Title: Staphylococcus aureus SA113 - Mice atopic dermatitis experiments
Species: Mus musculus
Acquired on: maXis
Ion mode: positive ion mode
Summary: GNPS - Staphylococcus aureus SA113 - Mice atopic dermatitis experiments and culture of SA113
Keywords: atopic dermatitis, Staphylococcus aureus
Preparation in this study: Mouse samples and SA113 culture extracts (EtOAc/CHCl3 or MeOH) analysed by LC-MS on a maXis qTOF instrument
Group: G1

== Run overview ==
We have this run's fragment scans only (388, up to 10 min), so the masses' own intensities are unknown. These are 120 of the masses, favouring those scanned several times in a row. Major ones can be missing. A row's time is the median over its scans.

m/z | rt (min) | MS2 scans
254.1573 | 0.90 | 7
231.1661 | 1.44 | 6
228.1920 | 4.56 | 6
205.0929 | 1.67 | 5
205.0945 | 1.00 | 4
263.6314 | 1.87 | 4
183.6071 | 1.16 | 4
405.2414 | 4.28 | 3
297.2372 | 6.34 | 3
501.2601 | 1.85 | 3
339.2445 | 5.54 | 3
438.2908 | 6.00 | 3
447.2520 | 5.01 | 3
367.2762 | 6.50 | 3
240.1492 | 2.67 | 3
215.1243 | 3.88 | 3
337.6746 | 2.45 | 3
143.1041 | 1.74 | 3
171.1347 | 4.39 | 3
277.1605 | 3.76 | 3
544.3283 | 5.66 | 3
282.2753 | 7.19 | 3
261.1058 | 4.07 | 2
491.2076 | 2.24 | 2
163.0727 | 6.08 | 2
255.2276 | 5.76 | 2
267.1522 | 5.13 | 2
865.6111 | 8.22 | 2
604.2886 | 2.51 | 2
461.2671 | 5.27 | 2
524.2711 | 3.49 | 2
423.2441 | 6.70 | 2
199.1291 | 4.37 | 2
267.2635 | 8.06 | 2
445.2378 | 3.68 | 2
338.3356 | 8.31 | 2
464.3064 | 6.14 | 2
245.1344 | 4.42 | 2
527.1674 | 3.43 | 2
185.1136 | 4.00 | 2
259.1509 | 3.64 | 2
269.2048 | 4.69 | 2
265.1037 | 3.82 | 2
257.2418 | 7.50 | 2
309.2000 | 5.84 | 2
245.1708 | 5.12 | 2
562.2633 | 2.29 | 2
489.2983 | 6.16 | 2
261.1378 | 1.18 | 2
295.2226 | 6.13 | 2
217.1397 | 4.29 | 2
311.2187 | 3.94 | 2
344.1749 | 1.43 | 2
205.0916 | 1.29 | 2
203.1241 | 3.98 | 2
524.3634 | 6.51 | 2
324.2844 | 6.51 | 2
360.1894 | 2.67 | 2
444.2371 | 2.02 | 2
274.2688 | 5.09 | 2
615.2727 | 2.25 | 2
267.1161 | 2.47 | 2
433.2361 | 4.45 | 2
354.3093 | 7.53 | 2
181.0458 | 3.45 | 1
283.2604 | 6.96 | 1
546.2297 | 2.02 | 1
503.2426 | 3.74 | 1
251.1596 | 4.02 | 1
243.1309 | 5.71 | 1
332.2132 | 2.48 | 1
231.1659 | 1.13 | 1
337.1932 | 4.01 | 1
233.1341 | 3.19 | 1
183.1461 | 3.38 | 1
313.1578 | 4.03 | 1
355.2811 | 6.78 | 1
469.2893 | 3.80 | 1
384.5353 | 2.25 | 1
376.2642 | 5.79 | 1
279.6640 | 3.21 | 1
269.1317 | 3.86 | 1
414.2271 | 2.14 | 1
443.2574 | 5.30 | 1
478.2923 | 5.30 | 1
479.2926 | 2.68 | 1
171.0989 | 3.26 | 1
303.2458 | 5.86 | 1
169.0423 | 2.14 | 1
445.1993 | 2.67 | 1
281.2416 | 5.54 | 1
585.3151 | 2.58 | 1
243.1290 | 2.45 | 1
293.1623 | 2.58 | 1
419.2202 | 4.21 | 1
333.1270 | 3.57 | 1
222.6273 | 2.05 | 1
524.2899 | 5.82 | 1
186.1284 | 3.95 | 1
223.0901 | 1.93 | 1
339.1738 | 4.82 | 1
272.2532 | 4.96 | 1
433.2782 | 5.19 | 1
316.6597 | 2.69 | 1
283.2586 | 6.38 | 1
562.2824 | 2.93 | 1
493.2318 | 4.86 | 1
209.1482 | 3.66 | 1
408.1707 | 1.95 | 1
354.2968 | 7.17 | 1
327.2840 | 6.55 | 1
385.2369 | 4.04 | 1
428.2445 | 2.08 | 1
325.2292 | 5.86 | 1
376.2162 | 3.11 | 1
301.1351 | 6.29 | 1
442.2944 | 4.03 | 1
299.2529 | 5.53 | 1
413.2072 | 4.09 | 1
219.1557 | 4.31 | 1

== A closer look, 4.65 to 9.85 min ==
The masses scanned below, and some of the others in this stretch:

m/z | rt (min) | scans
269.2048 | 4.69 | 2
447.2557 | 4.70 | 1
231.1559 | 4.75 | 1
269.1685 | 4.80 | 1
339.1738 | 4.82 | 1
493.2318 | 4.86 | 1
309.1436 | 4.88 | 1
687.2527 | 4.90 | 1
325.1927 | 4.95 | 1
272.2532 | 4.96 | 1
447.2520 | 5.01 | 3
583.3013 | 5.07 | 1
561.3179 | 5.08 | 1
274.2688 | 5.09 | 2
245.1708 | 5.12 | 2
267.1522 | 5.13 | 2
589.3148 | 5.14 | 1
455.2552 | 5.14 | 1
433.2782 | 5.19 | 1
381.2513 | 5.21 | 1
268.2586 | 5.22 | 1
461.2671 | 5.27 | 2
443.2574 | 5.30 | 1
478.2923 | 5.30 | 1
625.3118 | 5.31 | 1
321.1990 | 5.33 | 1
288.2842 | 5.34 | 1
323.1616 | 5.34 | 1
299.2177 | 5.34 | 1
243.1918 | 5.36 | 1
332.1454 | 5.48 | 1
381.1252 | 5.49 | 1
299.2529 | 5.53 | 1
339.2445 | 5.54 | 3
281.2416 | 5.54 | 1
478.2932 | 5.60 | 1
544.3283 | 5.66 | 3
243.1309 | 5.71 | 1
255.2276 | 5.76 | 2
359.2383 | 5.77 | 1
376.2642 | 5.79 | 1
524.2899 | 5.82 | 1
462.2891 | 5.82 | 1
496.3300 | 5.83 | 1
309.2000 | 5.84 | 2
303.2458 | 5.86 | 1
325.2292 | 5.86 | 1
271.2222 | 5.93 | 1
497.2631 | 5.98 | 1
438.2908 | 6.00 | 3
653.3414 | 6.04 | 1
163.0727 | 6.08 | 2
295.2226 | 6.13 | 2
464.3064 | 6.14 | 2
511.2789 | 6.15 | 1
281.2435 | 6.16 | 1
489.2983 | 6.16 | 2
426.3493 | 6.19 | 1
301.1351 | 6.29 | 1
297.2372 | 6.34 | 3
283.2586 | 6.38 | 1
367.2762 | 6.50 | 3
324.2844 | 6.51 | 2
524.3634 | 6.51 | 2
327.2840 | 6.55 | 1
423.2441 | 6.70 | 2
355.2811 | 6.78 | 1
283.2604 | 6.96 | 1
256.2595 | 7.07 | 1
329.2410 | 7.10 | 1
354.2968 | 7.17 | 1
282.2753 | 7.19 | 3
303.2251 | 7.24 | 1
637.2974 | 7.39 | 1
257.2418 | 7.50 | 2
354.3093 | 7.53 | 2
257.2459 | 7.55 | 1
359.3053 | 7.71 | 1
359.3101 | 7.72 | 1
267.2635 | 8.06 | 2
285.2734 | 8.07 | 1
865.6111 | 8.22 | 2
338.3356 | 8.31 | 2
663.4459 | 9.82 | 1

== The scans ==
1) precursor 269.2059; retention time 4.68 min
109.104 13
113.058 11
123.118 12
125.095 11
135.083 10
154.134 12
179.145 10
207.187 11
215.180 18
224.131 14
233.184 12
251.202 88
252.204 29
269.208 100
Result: Small ions: 123.118 C9H15+.

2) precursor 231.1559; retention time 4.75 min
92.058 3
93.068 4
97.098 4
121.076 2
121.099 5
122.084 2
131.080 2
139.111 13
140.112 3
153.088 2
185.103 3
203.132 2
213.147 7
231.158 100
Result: Neutral losses: H2O to 213.147.

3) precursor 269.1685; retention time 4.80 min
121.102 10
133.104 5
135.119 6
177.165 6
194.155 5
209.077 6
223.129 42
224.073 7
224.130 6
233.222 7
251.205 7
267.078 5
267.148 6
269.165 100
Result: Neutral losses: C2H6O to 223.129. Small ions: 121.102 C9H13+.

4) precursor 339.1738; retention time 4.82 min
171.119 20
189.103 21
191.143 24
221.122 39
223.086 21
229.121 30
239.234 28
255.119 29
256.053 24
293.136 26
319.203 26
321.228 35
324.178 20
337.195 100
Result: Neutral losses: C2H6O to 293.136.

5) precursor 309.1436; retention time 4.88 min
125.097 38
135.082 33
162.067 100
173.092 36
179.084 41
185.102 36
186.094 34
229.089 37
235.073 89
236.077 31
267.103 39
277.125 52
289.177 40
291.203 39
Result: Not annotated.

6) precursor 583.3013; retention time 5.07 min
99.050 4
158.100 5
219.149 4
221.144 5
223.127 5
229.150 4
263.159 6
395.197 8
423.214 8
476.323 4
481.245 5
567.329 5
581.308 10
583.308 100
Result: The ion is C28H48NaO11+. This ion alone may not settle the call.

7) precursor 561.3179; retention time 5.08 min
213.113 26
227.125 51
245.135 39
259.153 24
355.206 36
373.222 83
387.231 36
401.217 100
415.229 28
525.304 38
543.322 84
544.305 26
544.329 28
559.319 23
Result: Tentative composition C28H49O11+.
Peak assignments: 213.113 C11H17O4+ | 245.135 C19H17+ | 259.153 C13H23O5+ | 373.222 C19H33O7+ | 401.217 C20H33O8+ | 525.304 C28H45O9+ | 543.322 C28H47O10+

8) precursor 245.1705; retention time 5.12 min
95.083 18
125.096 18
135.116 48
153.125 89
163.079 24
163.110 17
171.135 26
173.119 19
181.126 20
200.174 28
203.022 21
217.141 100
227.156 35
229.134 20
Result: Neutral losses: C2H4 to 217.141.

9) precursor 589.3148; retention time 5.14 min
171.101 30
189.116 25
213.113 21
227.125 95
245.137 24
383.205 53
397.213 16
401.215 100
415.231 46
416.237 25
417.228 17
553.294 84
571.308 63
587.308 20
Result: Tentative composition C29H49O12+.
Peak assignments: 171.101 C9H15O3+ | 213.113 C11H17O4+ | 245.137 C12H21O5+ | 383.205 C20H31O7+ | 401.215 C20H33O8+ | 415.231 C21H35O8+ | 571.308 C29H47O11+

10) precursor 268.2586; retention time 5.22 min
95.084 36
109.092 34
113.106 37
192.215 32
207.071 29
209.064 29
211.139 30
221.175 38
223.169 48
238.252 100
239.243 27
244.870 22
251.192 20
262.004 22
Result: Neutral losses: CH2O to 238.252.

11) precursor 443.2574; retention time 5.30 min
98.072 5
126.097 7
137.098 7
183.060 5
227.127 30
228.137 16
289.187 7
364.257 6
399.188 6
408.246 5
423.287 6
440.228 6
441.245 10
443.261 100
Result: Tentative composition C23H39O8+. This ion alone may not settle the call.

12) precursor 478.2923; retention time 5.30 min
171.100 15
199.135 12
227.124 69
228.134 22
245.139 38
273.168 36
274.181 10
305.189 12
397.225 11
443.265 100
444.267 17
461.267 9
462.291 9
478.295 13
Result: Tentative composition C23H44NO9+. This ion alone may not settle the call. Estimated probability 0.56.
Peak assignments: 171.100 C9H15O3+ | 199.135 C11H19O3+ | 245.139 C12H21O5+ | 273.168 C14H25O5+ | 397.225 C21H33O7+ | 443.265 C23H39O8+

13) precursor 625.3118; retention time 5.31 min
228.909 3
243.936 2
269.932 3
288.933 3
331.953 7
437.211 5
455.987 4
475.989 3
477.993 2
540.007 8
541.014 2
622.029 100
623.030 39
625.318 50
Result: The ion is C30H50NaO12+. This ion alone may not settle the call. Some main peaks are unassigned, so the spectrum may be mixed.

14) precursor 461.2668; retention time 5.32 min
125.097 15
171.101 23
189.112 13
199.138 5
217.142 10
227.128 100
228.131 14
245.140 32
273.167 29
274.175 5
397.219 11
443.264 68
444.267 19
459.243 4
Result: C23H41O9+; most likely C23H40O9 as [M+H]+. No structure assigned. Estimated probability 0.72.
Peak assignments: 125.097 C8H13O+ | 171.101 C9H15O3+ | 189.112 C9H17O4+ | 227.128 C12H19O4+ | 245.140 C12H21O5+ | 397.219 C21H33O7+ | 443.264 C23H39O8+

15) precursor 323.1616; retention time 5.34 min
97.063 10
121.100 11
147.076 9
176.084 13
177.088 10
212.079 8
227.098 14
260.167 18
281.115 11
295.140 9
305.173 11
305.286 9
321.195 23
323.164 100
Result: Tentative composition C19H24NaO3+. This ion alone may not settle the call.

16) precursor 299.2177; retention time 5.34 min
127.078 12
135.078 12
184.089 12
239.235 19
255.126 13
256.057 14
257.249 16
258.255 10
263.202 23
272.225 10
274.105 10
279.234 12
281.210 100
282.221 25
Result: Neutral losses: H2O to 281.210. Candidate ion formulas, none certain: C17H31O4+, score 0.67. The first would be C17H30O4 as [M+H]+. Under C17H31O4+: peaks explained: 281.210 C17H29O3+, 263.202 C17H27O2+.

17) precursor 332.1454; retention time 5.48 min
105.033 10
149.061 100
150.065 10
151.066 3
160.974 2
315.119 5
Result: Candidate ion formulas, none certain: C14H26N3O2S2+, score 0.08.

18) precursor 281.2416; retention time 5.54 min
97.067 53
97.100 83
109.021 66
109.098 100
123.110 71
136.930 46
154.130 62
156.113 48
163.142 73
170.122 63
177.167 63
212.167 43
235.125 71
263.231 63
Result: Unknown.

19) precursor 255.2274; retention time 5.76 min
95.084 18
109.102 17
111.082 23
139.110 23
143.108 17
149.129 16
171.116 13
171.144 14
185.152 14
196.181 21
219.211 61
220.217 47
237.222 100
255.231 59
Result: The ion is C16H31O2+. A better scan would help confirm this. Estimated probability 0.93.
Peak assignments: 109.102 C8H13+ | 143.108 C8H15O2+ | 219.211 C16H27+ | 237.222 C16H29O+ | 255.231 C16H31O2+ (precursor)

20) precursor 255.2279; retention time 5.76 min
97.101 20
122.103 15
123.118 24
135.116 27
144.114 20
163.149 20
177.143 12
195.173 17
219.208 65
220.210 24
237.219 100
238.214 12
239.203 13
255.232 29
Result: The ion is C16H31O2+. A better scan would help confirm this.

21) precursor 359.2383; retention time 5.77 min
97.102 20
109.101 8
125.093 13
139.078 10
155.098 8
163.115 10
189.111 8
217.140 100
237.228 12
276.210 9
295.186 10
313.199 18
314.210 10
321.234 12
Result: Neutral losses: C2H6O to 313.199. Small ions: 97.102 C7H13+.

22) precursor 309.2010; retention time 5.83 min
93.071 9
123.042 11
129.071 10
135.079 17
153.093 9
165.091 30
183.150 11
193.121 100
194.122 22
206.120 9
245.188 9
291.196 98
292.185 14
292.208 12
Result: C18H29O4+; most likely C18H28O4 as [M+H]+. No structure assigned. A better scan would help confirm this. Estimated probability 0.80.
Peak assignments: 93.071 C7H9+ | 129.071 C10H9+ | 165.091 C10H13O2+ | 193.121 C12H17O2+ | 291.196 C18H27O3+

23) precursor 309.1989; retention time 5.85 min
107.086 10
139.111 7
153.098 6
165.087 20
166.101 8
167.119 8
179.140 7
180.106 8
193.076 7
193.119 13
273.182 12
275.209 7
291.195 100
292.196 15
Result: Neutral losses: 2 H2O to 273.182. Candidate ion formulas, none certain: C13H29N2O6+, score 0.15.

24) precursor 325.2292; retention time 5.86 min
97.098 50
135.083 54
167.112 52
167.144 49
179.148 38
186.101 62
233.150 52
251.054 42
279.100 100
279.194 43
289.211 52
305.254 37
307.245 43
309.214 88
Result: Tentative composition C17H34NaO4+. This ion alone may not settle the call.

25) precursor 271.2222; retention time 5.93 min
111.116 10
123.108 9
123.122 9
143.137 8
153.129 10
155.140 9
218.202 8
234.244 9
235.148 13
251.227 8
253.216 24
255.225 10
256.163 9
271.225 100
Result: Tentative composition C16H31O3+. A better scan would help confirm this.

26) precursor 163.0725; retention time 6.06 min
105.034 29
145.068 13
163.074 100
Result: C10H11O2+; most likely C10H10O2 as [M+H]+. No structure assigned. A better scan would help confirm this. Estimated probability 0.73.
Peak assignments: 105.034 C7H5O+ | 163.074 C10H11O2+ (precursor)
Ranked candidates for C10H10O2 [M+H]+: Benzoylacetone, CC(=O)CC(=O)c1ccccc1, p=0.11 | 1-(7-methoxycyclohepta-1,3,4,6-tetraen-1-yl)ethanone, COC1=CC=C=CC=C1C(C)=O, p=0.03 | 1-ethyl-3-phenyl-2,4-dioxabicyclo[1.1.0]butane, CCC12OC1(c1ccccc1)O2, p=0.03 | Allyl benzoate, C=CCOC(=O)c1ccccc1, p=0.03 | not listed, p=0.80

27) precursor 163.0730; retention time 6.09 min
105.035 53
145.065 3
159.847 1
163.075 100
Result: C10H11O2+; most likely C10H10O2 as [M+H]+. No structure assigned. Estimated probability 0.78.
Peak assignments: 105.035 C7H5O+ | 145.065 C10H9O+ | 163.075 C10H11O2+ (precursor)
Ranked candidates for C10H10O2 [M+H]+: Benzoylacetone, CC(=O)CC(=O)c1ccccc1, p=0.16 | 1-(7-methoxycyclohepta-1,3,4,6-tetraen-1-yl)ethanone, COC1=CC=C=CC=C1C(C)=O, p=0.04 | 1-ethyl-3-phenyl-2,4-dioxabicyclo[1.1.0]butane, CCC12OC1(c1ccccc1)O2, p=0.04 | Allyl benzoate, C=CCOC(=O)c1ccccc1, p=0.04 | not listed, p=0.72

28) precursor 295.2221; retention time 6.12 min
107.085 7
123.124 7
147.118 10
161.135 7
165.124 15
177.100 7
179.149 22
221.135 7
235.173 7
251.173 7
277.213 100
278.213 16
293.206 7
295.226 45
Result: The ion is C18H31O3+. A better scan would help confirm this.

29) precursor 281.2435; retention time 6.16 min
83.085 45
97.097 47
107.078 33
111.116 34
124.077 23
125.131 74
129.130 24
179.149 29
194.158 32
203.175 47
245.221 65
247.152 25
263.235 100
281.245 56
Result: Tentative composition C18H33O2+. Some main peaks are unassigned, so the spectrum may be mixed.

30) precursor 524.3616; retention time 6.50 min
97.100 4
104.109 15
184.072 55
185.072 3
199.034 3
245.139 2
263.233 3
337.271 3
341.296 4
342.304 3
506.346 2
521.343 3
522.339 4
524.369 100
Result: Tentative composition C26H55NO7P+. A better scan would help confirm this. Estimated probability 0.83.
Peak assignments: 97.100 C7H13+ | 104.109 C5H14NO+ | 184.072 C5H15NO4P+ | 342.304 C20H40NO3+ | 524.369 C26H55NO7P+ (precursor)

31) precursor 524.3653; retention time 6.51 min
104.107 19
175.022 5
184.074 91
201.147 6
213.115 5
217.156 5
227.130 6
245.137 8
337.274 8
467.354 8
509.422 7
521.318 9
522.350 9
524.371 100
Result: [M+H]+ of LPC 18:0, C26H54NO7P (rule-based lipid annotation). The spectrum gives chain length, not branching or attachment site.
Peak assignments: 104.107 C5H14NO+ | 201.147 C11H21O3+ | 227.130 C12H19O4+ | 467.354 C24H52O6P+ | 524.371 C26H55NO7P+ (precursor)

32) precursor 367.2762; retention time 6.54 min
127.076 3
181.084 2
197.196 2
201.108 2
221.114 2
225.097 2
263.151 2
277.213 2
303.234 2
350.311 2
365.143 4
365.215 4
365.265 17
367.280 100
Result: Tentative composition C20H40NaO4+. This ion alone may not settle the call.

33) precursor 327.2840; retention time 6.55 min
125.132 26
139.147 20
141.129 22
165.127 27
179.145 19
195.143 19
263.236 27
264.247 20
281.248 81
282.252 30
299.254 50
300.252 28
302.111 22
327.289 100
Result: Neutral losses: C2H4 to 299.254. Small ions: 125.132 C9H17+.

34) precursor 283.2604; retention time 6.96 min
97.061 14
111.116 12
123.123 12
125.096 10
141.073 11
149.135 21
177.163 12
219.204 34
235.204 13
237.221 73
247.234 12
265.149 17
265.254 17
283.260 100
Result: Neutral losses: H2O to 265.254, C2H6O to 237.221. Small ions: 111.116 C8H15+.

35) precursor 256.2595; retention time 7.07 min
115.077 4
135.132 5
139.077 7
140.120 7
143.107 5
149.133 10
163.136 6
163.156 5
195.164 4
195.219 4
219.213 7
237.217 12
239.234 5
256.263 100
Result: Neutral losses: NH3 to 239.234.

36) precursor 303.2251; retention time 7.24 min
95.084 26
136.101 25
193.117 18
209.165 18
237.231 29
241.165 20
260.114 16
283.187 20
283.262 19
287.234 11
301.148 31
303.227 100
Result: Tentative composition C18H32NaO2+. This ion alone may not settle the call. Some main peaks are unassigned, so the spectrum may be mixed.

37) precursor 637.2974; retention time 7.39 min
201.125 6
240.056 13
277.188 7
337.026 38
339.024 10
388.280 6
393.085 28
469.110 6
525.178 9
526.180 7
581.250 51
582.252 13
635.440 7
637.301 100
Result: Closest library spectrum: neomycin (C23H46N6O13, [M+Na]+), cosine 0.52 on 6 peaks; too weak to name it.

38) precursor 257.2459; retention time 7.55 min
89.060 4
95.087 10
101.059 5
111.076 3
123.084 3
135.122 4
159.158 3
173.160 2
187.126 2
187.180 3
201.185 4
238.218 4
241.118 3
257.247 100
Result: C16H33O2+; most likely C16H32O2 as [M+H]+. No structure assigned.

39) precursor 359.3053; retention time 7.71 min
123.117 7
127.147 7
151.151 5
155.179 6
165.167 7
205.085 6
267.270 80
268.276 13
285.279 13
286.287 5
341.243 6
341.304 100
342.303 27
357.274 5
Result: Small ions: 155.179 C11H23+, 127.147 C9H19+.

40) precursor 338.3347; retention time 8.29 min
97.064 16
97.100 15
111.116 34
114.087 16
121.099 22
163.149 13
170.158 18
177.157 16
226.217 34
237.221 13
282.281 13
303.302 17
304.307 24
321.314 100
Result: Neutral losses: H2O + NH3 to 303.302. Small ions: 111.116 C8H15+, 97.100 C7H13+.

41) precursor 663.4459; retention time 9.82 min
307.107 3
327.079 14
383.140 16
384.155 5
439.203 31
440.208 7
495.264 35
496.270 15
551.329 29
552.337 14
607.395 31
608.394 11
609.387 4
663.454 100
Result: Likely Tris(2,4-di-tert-butylphenyl)phosphate, CC(C)(C)c1ccc(OP(=O)(Oc2ccc(C(C)(C)C)cc2C(C)(C)C)Oc2ccc(C(C)(C)C)cc2C(C)(C)C)c(C(C)(C)C)c1 (C42H63O4P, [M+H]+). Estimated probability 0.82. Class: Organic phosphoric acids and derivatives.
Peak assignments: 307.107 C16H20O4P+ | 383.140 C22H24O4P+ | 439.203 C26H32O4P+ | 495.264 C30H40O4P+ | 551.329 C34H48O4P+ | 607.395 C38H56O4P+ | 663.454 C42H64O4P+ (precursor)
Ranked candidates for C42H63O4P [M+H]+: Tris(2,4-di-tert-butylphenyl)phosphate, CC(C)(C)c1ccc(OP(=O)(Oc2ccc(C(C)(C)C)cc2C(C)(C)C)Oc2ccc(C(C)(C)C)cc2C(C)(C)C)c(C(C)(C)C)c1, p=0.82 | not listed, p=0.18

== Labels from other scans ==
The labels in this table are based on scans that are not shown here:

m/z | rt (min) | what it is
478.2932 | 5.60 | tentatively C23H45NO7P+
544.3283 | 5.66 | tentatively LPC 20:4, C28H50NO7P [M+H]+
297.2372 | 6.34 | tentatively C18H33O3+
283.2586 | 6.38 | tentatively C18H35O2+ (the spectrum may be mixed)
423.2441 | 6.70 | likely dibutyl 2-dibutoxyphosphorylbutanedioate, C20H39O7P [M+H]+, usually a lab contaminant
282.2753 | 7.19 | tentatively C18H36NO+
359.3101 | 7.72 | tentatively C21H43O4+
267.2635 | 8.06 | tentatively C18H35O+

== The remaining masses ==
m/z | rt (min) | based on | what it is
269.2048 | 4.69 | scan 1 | unassigned
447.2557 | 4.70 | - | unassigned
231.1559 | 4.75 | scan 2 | unassigned
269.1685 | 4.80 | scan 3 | unassigned
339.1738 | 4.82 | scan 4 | unassigned
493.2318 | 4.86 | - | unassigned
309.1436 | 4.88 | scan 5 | unassigned
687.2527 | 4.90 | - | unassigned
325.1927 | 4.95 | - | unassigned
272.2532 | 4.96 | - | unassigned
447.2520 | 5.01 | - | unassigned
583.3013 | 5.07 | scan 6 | probably C28H48NaO11+
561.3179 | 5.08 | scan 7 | tentatively C28H49O11+
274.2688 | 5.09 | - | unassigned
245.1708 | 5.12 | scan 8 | unassigned
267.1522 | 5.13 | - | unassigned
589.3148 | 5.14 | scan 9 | tentatively C29H49O12+
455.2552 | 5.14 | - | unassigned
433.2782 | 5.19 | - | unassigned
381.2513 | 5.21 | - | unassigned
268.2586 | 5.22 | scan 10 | unassigned
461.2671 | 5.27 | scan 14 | probably C23H40O9 [M+H]+
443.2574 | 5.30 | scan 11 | tentatively C23H39O8+
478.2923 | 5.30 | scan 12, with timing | probably [M+NH4]+ of the molecule that gives 461.2671 (C23H40O9)
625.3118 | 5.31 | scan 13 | probably C30H50NaO12+ (the spectrum may be mixed)
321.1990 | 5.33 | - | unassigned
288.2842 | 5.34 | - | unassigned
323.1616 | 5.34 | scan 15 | tentatively C19H24NaO3+
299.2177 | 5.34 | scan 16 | unassigned
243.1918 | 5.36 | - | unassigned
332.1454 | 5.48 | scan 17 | unassigned
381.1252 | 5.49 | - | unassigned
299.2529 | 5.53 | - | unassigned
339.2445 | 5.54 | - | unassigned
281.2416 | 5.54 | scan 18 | unassigned
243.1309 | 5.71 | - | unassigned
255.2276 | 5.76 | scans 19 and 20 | probably C16H31O2+
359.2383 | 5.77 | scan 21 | unassigned
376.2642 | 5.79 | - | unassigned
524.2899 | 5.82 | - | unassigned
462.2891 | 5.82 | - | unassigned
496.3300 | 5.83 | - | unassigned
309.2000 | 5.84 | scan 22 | probably C18H28O4 [M+H]+
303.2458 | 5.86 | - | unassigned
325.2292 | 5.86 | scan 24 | tentatively C17H34NaO4+
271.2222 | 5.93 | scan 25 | tentatively C16H31O3+
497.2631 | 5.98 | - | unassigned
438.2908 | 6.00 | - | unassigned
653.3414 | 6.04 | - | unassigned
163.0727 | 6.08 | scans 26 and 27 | probably C10H10O2 [M+H]+
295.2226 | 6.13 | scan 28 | probably C18H31O3+
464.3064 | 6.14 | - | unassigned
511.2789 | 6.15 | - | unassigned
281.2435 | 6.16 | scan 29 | tentatively C18H33O2+ (the spectrum may be mixed)
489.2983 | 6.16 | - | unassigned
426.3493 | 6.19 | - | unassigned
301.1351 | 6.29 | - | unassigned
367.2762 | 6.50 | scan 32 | tentatively C20H40NaO4+
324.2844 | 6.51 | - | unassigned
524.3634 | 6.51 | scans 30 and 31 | LPC 18:0, C26H54NO7P [M+H]+
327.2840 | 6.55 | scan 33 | unassigned
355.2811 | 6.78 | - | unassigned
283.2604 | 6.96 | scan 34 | unassigned
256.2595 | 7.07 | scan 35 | unassigned
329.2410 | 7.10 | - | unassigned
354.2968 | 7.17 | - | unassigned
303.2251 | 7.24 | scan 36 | tentatively C18H32NaO2+ (the spectrum may be mixed)
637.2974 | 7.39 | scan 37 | unassigned
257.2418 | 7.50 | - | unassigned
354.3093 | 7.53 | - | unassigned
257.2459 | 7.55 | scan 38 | probably C16H32O2 [M+H]+
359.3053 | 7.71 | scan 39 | unassigned
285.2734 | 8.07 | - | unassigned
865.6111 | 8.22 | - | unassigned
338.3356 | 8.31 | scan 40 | unassigned
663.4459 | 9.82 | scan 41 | likely Tris(2,4-di-tert-butylphenyl)phosphate, C42H63O4P [M+H]+, usually a lab contaminant

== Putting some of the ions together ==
- At 5.27 min, 2 masses probably come from one molecule, C23H40O9: 461.2671 [M+H]+ and 478.2923 [M+NH4]+.